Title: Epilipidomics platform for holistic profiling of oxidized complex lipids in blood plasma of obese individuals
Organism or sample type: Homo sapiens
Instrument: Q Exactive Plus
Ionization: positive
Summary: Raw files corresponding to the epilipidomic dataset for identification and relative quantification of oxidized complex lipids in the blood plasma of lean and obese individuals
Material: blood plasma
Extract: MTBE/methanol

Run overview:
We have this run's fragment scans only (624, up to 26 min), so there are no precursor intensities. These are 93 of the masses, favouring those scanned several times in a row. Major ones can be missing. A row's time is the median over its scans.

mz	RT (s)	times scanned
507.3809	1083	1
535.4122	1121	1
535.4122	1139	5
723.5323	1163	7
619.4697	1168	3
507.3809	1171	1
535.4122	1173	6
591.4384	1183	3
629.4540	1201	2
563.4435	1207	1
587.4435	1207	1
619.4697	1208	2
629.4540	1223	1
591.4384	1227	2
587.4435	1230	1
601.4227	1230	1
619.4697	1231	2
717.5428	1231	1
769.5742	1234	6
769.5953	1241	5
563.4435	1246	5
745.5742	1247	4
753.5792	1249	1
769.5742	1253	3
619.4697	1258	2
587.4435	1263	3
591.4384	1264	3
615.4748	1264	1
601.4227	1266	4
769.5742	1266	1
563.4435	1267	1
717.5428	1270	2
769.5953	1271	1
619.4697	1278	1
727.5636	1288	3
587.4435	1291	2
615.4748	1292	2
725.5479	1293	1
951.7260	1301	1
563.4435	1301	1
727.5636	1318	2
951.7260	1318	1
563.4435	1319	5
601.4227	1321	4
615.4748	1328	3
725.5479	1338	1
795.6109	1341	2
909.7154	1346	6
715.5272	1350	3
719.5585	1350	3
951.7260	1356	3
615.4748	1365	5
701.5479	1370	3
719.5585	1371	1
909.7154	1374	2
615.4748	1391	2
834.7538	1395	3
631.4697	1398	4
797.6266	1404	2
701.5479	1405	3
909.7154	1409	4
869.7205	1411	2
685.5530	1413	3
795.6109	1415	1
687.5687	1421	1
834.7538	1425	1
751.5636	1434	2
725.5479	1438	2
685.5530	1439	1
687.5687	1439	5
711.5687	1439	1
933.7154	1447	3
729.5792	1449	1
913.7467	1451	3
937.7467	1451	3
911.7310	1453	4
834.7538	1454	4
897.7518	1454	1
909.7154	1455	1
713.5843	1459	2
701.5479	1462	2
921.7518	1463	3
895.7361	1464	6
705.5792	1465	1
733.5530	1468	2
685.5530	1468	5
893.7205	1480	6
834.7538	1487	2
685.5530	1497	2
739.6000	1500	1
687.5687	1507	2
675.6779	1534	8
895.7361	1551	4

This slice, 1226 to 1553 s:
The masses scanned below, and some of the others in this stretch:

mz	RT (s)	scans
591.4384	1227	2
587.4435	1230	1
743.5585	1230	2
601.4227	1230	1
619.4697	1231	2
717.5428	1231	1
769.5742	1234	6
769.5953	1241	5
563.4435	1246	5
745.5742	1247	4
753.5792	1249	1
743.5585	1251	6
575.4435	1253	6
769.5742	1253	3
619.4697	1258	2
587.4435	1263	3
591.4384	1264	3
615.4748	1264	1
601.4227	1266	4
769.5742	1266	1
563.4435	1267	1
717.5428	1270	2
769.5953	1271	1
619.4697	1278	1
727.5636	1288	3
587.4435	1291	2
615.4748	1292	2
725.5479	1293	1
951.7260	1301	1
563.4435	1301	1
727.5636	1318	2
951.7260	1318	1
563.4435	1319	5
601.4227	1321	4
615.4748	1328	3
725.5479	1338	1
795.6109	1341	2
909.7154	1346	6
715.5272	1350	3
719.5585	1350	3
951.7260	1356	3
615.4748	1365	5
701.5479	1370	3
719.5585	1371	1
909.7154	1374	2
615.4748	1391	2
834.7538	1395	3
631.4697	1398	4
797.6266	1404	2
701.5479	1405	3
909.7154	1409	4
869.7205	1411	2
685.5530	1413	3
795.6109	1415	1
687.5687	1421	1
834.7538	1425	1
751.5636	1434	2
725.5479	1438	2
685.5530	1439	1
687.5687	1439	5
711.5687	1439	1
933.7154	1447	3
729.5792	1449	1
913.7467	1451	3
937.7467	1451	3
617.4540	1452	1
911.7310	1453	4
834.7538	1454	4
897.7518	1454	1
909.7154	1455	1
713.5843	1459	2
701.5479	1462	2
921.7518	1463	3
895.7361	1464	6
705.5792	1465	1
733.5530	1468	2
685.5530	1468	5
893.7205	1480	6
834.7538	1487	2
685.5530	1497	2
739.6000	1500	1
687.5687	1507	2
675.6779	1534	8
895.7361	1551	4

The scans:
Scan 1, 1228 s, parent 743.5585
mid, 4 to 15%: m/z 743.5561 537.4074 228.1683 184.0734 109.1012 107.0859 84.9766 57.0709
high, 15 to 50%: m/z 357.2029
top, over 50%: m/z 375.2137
Fragments with one fitting formula: 109.1012 C8H13+, 107.0859 C8H11+. No confident formula. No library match.

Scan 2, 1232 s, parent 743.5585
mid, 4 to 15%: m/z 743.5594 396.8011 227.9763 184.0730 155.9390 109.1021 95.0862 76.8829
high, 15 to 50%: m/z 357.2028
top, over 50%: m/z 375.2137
Fragments with one fitting formula: 109.1021 C8H13+, 95.0862 C7H11+. No confident formula. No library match.

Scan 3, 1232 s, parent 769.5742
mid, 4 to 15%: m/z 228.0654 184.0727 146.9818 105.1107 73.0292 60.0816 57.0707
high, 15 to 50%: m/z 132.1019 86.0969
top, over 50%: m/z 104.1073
Fragments with one fitting formula: 104.1073 C5H14NO+, 86.0969 C5H12N+, 73.0292 C3H5O2+. Often a marker: 104.1073 (choline); isomers are possible. No confident formula. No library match.

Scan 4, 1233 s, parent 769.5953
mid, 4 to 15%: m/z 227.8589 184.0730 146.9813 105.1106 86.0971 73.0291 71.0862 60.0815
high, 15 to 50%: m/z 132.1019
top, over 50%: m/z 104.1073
Fragments with one fitting formula: 104.1073 C5H14NO+, 86.0971 C5H12N+, 73.0291 C3H5O2+, 71.0862 C5H11+. Often a marker: 104.1073 (choline); isomers are possible. No confident formula. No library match.

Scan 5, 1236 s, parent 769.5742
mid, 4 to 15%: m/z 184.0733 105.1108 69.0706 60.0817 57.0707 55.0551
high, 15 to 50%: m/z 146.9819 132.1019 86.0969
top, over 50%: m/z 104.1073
Fragments with one fitting formula: 104.1073 C5H14NO+, 86.0969 C5H12N+, 69.0706 C5H9+. Often a marker: 104.1073 (choline); isomers are possible. No confident formula. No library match.

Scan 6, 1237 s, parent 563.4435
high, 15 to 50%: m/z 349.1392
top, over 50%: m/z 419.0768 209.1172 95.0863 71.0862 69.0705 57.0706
Likely formula C36H60O3 ([M+Na]+, ion C36H60NaO3+). A better scan would help confirm this.
Annotated peaks: m/z 57.0706 C4H9+ | m/z 69.0705 C5H9+ | m/z 71.0862 C5H11+ | m/z 95.0863 C7H11+ | m/z 209.1172 C12H17O3+
Structure candidates for C36H60O3 [M+Na]+, most likely first: 12% CC(=O)CCCCCCC(=O)OC1CCC2(C)C(=CCC3C2CCC2(C)C(C(C)CCCC(C)C)CCC32)C1 | 11% CC(C)CCCC(C)C1CCC2C3CC=C4CC(OC(=O)CCCCCCCC=O)CCC4(C)C3CCC12C | 77% other

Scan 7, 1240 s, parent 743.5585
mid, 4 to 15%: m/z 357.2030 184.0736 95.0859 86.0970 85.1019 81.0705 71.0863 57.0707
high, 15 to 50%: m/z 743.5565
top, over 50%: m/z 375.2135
Fragments with one fitting formula: 95.0859 C7H11+, 86.0970 C5H12N+, 85.1019 C6H13+, 81.0705 C6H9+, 71.0863 C5H11+. No confident formula. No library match.

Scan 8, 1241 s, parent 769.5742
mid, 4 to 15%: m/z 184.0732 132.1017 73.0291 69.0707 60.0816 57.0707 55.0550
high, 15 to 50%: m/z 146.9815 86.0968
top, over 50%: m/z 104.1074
Fragments with one fitting formula: 104.1074 C5H14NO+, 86.0968 C5H12N+, 73.0291 C3H5O2+. Often a marker: 104.1074 (choline); isomers are possible. No confident formula. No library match.

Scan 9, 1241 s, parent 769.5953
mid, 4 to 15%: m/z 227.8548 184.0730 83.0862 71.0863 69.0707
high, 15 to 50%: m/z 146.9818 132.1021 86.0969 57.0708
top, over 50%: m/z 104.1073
Fragments with one fitting formula: 132.1021 C6H14NO2+, 104.1073 C5H14NO+, 86.0969 C5H12N+, 83.0862 C6H11+, 71.0863 C5H11+. Often a marker: 104.1073 (choline); isomers are possible. No confident formula. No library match.

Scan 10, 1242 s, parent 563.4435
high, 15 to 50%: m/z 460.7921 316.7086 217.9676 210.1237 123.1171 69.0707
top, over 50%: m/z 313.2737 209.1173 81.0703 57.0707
Likely formula C36H60O3 ([M+Na]+, ion C36H60NaO3+). A better scan would help confirm this.
Annotated peaks: m/z 57.0707 C4H9+ | m/z 69.0707 C5H9+ | m/z 81.0703 C6H9+ | m/z 123.1171 C9H15+ | m/z 209.1173 C12H17O3+
Structure candidates for C36H60O3 [M+Na]+, most likely first: 12% CC(=O)CCCCCCC(=O)OC1CCC2(C)C(=CCC3C2CCC2(C)C(C(C)CCCC(C)C)CCC32)C1 | 11% CC(C)CCCC(C)C1CCC2C3CC=C4CC(OC(=O)CCCCCCCC=O)CCC4(C)C3CCC12C | 77% other

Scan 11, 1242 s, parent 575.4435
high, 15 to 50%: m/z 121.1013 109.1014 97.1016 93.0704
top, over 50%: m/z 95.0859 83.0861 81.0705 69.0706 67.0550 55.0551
Fragments with one fitting formula: 121.1013 C9H13+, 109.1014 C8H13+, 97.1016 C7H13+, 95.0859 C7H11+, 93.0704 C7H9+, 83.0861 C6H11+, 81.0705 C6H9+, 69.0706 C5H9+, 67.0550 C5H7+. Ranked ion formulas (unconfirmed): C32H64O6P+, score 0.43. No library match.

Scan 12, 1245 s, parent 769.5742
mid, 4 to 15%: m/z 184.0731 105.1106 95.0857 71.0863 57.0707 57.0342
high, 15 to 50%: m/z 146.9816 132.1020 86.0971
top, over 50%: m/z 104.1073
Fragments with one fitting formula: 132.1020 C6H14NO2+, 104.1073 C5H14NO+, 95.0857 C7H11+, 86.0971 C5H12N+, 57.0342 C3H5O+. Often a marker: 104.1073 (choline); isomers are possible. No confident formula. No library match.

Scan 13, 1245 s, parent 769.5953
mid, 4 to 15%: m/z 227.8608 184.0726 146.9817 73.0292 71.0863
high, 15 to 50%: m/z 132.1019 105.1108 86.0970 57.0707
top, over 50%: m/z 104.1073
Fragments with one fitting formula: 104.1073 C5H14NO+, 86.0970 C5H12N+. Often a marker: 104.1073 (choline); isomers are possible. No confident formula. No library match.

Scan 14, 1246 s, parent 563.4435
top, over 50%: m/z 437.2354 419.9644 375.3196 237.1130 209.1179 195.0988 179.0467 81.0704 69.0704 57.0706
Likely formula C36H60O3 ([M+Na]+, ion C36H60NaO3+). A better scan would help confirm this.
Annotated peaks: m/z 57.0706 C4H9+ | m/z 69.0704 C5H9+ | m/z 81.0704 C6H9+ | m/z 179.0467 C11H8NaO+ | m/z 209.1179 C12H17O3+
Structure candidates for C36H60O3 [M+Na]+, most likely first: 12% CC(=O)CCCCCCC(=O)OC1CCC2(C)C(=CCC3C2CCC2(C)C(C(C)CCCC(C)C)CCC32)C1 | 11% CC(C)CCCC(C)C1CCC2C3CC=C4CC(OC(=O)CCCCCCCC=O)CCC4(C)C3CCC12C | 77% other

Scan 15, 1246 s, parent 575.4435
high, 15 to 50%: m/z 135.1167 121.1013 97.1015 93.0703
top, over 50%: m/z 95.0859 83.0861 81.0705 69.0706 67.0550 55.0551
Fragments with one fitting formula: 121.1013 C9H13+, 97.1015 C7H13+, 95.0859 C7H11+, 93.0703 C7H9+, 83.0861 C6H11+, 81.0705 C6H9+, 69.0706 C5H9+, 67.0550 C5H7+. Ranked ion formulas (unconfirmed): C32H64O6P+, score 0.45. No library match.

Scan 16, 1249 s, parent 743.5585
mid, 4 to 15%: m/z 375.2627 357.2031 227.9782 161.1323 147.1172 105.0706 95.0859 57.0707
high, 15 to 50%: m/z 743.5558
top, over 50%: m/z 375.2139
Fragments with one fitting formula: 147.1172 C11H15+, 95.0859 C7H11+. No confident formula. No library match.

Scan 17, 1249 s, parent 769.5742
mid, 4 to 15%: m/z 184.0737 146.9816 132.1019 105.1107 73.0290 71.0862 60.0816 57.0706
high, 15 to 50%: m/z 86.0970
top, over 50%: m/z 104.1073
Fragments with one fitting formula: 104.1073 C5H14NO+, 86.0970 C5H12N+, 73.0290 C3H5O2+, 71.0862 C5H11+. Often a marker: 104.1073 (choline); isomers are possible. No confident formula. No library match.

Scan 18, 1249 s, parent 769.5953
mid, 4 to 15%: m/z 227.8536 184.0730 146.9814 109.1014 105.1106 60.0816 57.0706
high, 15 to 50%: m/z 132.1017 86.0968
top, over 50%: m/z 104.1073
Fragments with one fitting formula: 109.1014 C8H13+, 104.1073 C5H14NO+, 86.0968 C5H12N+, 57.0706 C4H9+. Often a marker: 104.1073 (choline); isomers are possible. No confident formula. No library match.

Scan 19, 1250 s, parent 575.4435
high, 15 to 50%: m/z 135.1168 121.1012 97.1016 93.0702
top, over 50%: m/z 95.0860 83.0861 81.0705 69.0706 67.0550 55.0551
Ranked ion formulas (unconfirmed): C32H64O6P+, score 0.61. If right, neutral C32H63O6P, [M+H]+. Under C32H64O6P+: fragment formulas: 135.1168 C10H15+, 121.1012 C9H13+, 97.1016 C7H13+, 95.0860 C7H11+, 93.0702 C7H9+, 83.0861 C6H11+, 81.0705 C6H9+, 69.0706 C5H9+, 67.0550 C5H7+, 55.0551 C4H7+. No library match.

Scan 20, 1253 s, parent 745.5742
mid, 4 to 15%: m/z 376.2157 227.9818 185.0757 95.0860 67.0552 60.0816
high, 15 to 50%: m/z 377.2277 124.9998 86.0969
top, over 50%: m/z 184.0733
Fragments with one fitting formula: 95.0860 C7H11+, 86.0969 C5H12N+. No confident formula. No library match.

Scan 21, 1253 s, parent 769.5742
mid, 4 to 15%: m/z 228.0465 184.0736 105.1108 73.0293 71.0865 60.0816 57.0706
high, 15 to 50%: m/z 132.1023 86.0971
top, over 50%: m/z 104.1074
Fragments with one fitting formula: 132.1023 C6H14NO2+, 104.1074 C5H14NO+, 86.0971 C5H12N+, 57.0706 C4H9+. Often a marker: 104.1074 (choline); isomers are possible. No confident formula. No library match.

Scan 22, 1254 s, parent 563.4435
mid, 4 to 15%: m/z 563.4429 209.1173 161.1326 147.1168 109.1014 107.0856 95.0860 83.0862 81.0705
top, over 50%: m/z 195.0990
Best ion formula, uncertain: C36H60NaO3+.
Annotated peaks: m/z 81.0705 C6H9+ | m/z 83.0862 C6H11+ | m/z 95.0860 C7H11+ | m/z 107.0856 C8H11+ | m/z 109.1014 C8H13+ | m/z 147.1168 C11H15+ | m/z 161.1326 C12H17+ | m/z 195.0990 C9H16NaO3+ | m/z 209.1173 C12H17O3+ | m/z 563.4429 C36H60NaO3+ precursor
Structure candidates for C36H60O3 [M+Na]+, most likely first: 34% CC(C)CCCC(C)C1CCC2C3CC=C4CC(OC(=O)CCCCCCCC=O)CCC4(C)C3CCC12C | 7% CC(=O)CCCCCCC(=O)OC1CCC2(C)C(=CCC3C2CCC2(C)C(C(C)CCCC(C)C)CCC32)C1 | 59% other

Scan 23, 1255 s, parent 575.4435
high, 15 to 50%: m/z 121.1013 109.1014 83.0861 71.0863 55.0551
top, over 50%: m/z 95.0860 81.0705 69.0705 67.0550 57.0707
Fragments with one fitting formula: 121.1013 C9H13+, 109.1014 C8H13+, 95.0860 C7H11+, 83.0861 C6H11+, 81.0705 C6H9+, 69.0705 C5H9+. No confident formula. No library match.

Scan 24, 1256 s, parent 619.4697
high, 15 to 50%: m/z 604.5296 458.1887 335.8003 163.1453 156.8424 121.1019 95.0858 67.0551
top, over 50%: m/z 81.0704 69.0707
Tentatively the lipid PA O-31:1 (C34H67O7P, [M+H]+). A better scan would help confirm this.
Annotated peaks: m/z 67.0551 C5H7+ | m/z 69.0707 C5H9+ | m/z 81.0704 C6H9+ | m/z 95.0858 C7H11+ | m/z 121.1019 C9H13+

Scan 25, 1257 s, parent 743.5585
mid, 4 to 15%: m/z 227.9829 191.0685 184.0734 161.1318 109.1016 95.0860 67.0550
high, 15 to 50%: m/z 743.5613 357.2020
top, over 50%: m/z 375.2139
Fragments with one fitting formula: 109.1016 C8H13+, 95.0860 C7H11+. No confident formula. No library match.

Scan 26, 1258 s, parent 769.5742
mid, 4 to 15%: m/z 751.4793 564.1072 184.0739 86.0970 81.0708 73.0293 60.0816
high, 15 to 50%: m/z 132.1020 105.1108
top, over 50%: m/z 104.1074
Fragments with one fitting formula: 104.1074 C5H14NO+, 86.0970 C5H12N+. Often a marker: 104.1074 (choline); isomers are possible. No confident formula. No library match.

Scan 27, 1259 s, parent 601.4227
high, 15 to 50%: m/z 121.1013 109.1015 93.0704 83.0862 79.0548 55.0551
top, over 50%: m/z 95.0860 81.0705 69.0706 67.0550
Fragments with one fitting formula: 121.1013 C9H13+, 109.1015 C8H13+, 95.0860 C7H11+, 93.0704 C7H9+, 83.0862 C6H11+, 81.0705 C6H9+, 79.0548 C6H7+, 69.0706 C5H9+. No confident formula. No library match.

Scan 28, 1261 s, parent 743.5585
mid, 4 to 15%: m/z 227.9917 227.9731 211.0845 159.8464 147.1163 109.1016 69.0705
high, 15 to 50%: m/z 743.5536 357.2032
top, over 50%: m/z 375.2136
Fragments with one fitting formula: 109.1016 C8H13+, 69.0705 C5H9+. No confident formula. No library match.

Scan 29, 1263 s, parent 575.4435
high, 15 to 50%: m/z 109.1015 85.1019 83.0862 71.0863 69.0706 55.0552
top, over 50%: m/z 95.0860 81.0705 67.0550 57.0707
Fragments with one fitting formula: 109.1015 C8H13+, 95.0860 C7H11+, 85.1019 C6H13+, 83.0862 C6H11+, 81.0705 C6H9+, 71.0863 C5H11+, 69.0706 C5H9+. No confident formula. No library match.

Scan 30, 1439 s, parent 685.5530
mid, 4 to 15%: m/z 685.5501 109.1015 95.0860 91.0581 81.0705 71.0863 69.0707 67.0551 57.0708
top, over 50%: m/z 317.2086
Best ion formula, uncertain: C45H74NaO3+.

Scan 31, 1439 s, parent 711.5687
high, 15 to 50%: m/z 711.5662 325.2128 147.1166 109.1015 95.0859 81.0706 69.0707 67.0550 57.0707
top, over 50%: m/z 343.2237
Best ion formula, uncertain: C47H76NaO3+.
Annotated peaks: m/z 57.0707 C4H9+ | m/z 67.0550 C5H7+ | m/z 69.0707 C5H9+ | m/z 81.0706 C6H9+ | m/z 95.0859 C7H11+ | m/z 109.1015 C8H13+ | m/z 147.1166 C11H15+ | m/z 711.5662 C47H76NaO3+ precursor

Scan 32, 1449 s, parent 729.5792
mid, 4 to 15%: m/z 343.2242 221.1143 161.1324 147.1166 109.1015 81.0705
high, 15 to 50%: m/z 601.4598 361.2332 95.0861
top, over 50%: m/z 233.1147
Fragments with one fitting formula: 109.1015 C8H13+, 95.0861 C7H11+, 81.0705 C6H9+. No confident formula. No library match.

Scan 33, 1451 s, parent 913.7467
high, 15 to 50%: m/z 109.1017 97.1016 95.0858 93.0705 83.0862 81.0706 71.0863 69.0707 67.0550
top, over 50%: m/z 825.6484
Best ion formula, uncertain: C55H102NaO8+.
Annotated peaks: m/z 67.0550 C5H7+ | m/z 69.0707 C5H9+ | m/z 71.0863 C5H11+ | m/z 81.0706 C6H9+ | m/z 83.0862 C6H11+ | m/z 93.0705 C7H9+ | m/z 95.0858 C7H11+ | m/z 97.1016 C7H13+ | m/z 109.1017 C8H13+

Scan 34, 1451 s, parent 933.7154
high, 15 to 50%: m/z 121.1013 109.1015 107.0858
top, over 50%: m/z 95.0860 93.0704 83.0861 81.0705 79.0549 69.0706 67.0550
Fragments with one fitting formula: 121.1013 C9H13+, 109.1015 C8H13+, 107.0858 C8H11+, 95.0860 C7H11+, 93.0704 C7H9+, 83.0861 C6H11+, 81.0705 C6H9+, 79.0549 C6H7+, 69.0706 C5H9+. No confident formula. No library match.

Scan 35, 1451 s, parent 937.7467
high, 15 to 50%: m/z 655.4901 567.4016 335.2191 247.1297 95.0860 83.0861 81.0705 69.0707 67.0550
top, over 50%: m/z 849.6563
Best ion formula, uncertain: C57H102NaO8+.
Annotated peaks: m/z 67.0550 C5H7+ | m/z 69.0707 C5H9+ | m/z 81.0705 C6H9+ | m/z 83.0861 C6H11+ | m/z 95.0860 C7H11+

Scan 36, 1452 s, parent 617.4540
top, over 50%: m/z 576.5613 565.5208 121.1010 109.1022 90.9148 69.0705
Tentatively the lipid PA 31:0 (C34H67O8P, [M+H-H2O]+).
Annotated peaks: m/z 69.0705 C5H9+ | m/z 109.1022 C8H13+ | m/z 121.1010 C9H13+

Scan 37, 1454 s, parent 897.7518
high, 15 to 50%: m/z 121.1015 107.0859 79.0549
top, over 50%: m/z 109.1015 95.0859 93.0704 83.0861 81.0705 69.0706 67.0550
Fragments with one fitting formula: 121.1015 C9H13+, 109.1015 C8H13+, 107.0859 C8H11+, 95.0859 C7H11+, 93.0704 C7H9+, 83.0861 C6H11+, 81.0705 C6H9+, 79.0549 C6H7+. No confident formula. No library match.

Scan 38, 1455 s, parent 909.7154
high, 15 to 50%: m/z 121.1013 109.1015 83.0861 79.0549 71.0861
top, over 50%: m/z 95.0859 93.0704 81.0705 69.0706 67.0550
Fragments with one fitting formula: 121.1013 C9H13+, 109.1015 C8H13+, 95.0859 C7H11+, 93.0704 C7H9+, 83.0861 C6H11+, 81.0705 C6H9+, 79.0549 C6H7+, 71.0861 C5H11+, 69.0706 C5H9+. No confident formula. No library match.

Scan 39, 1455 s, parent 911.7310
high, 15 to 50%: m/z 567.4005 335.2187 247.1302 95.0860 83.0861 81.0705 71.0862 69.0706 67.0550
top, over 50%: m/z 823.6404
Best ion formula, uncertain: C55H100NaO8+. A better scan would help confirm this.
Annotated peaks: m/z 67.0550 C5H7+ | m/z 69.0706 C5H9+ | m/z 71.0862 C5H11+ | m/z 81.0705 C6H9+ | m/z 83.0861 C6H11+ | m/z 95.0860 C7H11+

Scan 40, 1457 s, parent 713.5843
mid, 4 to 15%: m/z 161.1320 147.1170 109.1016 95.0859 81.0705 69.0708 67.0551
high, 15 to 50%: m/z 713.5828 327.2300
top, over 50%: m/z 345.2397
Fragments with one fitting formula: 147.1170 C11H15+, 109.1016 C8H13+, 95.0859 C7H11+, 81.0705 C6H9+. No confident formula. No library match.

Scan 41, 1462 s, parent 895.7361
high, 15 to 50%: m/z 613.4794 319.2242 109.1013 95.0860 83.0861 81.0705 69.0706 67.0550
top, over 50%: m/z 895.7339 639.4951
Fragments with one fitting formula: 109.1013 C8H13+, 95.0860 C7H11+, 83.0861 C6H11+, 81.0705 C6H9+, 69.0706 C5H9+, 67.0550 C5H7+. No confident formula. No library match.

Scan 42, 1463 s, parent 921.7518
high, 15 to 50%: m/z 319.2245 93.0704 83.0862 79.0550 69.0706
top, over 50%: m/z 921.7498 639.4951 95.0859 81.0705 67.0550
Fragments with one fitting formula: 95.0859 C7H11+, 93.0704 C7H9+, 83.0862 C6H11+, 81.0705 C6H9+, 79.0550 C6H7+, 69.0706 C5H9+, 67.0550 C5H7+. No confident formula. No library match.

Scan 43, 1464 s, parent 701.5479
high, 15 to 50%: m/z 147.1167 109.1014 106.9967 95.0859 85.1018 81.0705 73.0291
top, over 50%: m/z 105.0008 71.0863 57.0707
Fragments with one fitting formula: 109.1014 C8H13+, 95.0859 C7H11+, 85.1018 C6H13+, 81.0705 C6H9+, 73.0291 C3H5O2+, 71.0863 C5H11+. No confident formula. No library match.

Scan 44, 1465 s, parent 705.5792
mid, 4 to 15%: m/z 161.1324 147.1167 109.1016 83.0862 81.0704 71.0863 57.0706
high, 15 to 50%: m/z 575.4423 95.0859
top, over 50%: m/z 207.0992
Fragments with one fitting formula: 109.1016 C8H13+, 95.0859 C7H11+, 83.0862 C6H11+, 81.0704 C6H9+, 71.0863 C5H11+. No confident formula. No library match.

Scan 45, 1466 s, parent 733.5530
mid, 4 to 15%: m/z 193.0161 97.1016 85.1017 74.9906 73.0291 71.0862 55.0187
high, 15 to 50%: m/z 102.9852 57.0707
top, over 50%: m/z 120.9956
Fragments with one fitting formula: 97.1016 C7H13+, 85.1017 C6H13+, 73.0291 C3H5O2+, 71.0862 C5H11+. No confident formula. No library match.

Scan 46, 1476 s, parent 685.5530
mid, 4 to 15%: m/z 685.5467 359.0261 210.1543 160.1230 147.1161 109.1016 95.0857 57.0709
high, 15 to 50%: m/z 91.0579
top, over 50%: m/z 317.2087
Best ion formula, uncertain: C45H74NaO3+. A better scan would help confirm this.

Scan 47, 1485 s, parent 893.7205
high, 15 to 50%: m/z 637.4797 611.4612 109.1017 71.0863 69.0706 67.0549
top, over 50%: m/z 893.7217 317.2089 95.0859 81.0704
Ion formula C55H98NaO7+; adduct and structure open.
Annotated peaks: m/z 67.0549 C5H7+ | m/z 69.0706 C5H9+ | m/z 71.0863 C5H11+ | m/z 81.0704 C6H9+ | m/z 95.0859 C7H11+ | m/z 109.1017 C8H13+ | m/z 893.7217 C55H98NaO7+ precursor

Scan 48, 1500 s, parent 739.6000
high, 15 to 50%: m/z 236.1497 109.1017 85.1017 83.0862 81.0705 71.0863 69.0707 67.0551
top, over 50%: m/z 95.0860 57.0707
Fragments with one fitting formula: 109.1017 C8H13+, 95.0860 C7H11+, 85.1017 C6H13+, 83.0862 C6H11+, 81.0705 C6H9+. No confident formula. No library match.

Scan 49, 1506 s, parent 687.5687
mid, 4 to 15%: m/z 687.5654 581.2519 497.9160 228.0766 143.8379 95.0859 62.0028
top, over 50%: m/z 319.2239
Best ion formula, uncertain: C45H76NaO3+. A better scan would help confirm this.

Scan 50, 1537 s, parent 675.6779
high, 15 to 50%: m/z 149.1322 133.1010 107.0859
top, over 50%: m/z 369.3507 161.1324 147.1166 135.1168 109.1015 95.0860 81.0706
Fragments with one fitting formula: 109.1015 C8H13+, 107.0859 C8H11+, 95.0860 C7H11+, 81.0706 C6H9+. No confident formula. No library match.

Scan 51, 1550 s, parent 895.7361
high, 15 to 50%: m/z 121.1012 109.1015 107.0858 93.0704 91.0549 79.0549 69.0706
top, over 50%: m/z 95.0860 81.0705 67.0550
Best ion formula, uncertain: C55H100NaO7+.
Annotated peaks: m/z 67.0550 C5H7+ | m/z 69.0706 C5H9+ | m/z 79.0549 C6H7+ | m/z 81.0705 C6H9+ | m/z 91.0549 C7H7+ | m/z 93.0704 C7H9+ | m/z 95.0860 C7H11+ | m/z 107.0858 C8H11+ | m/z 109.1015 C8H13+ | m/z 121.1012 C9H13+

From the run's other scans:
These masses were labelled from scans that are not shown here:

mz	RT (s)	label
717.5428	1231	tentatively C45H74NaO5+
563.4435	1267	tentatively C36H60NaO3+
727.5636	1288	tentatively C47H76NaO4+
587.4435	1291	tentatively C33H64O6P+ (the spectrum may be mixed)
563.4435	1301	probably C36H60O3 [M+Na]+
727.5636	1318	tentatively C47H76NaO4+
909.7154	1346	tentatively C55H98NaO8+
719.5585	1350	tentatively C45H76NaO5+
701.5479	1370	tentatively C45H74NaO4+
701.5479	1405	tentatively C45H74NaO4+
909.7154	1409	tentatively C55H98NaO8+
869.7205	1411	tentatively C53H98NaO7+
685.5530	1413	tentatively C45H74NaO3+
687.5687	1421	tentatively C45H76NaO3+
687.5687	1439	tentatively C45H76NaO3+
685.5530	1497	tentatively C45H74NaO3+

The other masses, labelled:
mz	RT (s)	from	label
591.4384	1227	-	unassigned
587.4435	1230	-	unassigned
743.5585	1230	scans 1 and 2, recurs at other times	unassigned (perhaps background, or a peak's tail)
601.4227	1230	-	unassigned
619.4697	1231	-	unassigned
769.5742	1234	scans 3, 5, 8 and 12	unassigned
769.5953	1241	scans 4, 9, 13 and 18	unassigned
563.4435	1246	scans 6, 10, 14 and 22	probably C36H60O3 [M+Na]+
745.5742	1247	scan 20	unassigned
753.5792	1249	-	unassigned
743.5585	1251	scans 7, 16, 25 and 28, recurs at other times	unassigned (perhaps background, or a peak's tail)
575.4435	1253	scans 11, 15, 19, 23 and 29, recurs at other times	unassigned (perhaps background, or a peak's tail)
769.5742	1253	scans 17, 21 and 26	unassigned
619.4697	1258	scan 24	tentatively PA O-31:1, C34H67O7P [M+H]+
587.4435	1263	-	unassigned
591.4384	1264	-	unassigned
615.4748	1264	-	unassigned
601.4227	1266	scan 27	unassigned
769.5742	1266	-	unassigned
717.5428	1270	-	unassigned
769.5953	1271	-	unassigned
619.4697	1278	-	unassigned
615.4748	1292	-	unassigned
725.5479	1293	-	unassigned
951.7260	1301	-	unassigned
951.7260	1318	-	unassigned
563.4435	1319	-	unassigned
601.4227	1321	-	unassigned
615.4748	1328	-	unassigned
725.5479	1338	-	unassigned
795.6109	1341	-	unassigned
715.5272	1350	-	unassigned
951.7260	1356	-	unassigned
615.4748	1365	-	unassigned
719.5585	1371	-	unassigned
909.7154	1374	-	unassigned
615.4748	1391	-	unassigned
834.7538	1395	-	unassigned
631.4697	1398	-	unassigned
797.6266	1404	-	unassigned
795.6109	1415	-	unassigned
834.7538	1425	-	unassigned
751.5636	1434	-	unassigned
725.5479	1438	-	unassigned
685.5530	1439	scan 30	tentatively C45H74NaO3+
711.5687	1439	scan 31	tentatively C47H76NaO3+
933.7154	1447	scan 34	unassigned
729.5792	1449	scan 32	unassigned
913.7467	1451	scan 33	tentatively C55H102NaO8+
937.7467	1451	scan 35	tentatively C57H102NaO8+
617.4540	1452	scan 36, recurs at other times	tentatively PA 31:0, C34H67O8P [M+H-H2O]+ (perhaps background, or a peak's tail)
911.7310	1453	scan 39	tentatively C55H100NaO8+
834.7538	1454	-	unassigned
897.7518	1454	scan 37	unassigned
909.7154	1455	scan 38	unassigned
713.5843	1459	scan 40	unassigned
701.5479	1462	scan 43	unassigned
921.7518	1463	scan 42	unassigned
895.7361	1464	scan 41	unassigned
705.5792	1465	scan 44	unassigned
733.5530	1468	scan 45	unassigned
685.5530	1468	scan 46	tentatively C45H74NaO3+
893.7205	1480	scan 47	C55H98NaO7+
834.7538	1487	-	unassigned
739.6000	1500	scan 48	unassigned
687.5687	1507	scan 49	tentatively C45H76NaO3+
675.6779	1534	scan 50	unassigned
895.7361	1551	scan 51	tentatively C55H100NaO7+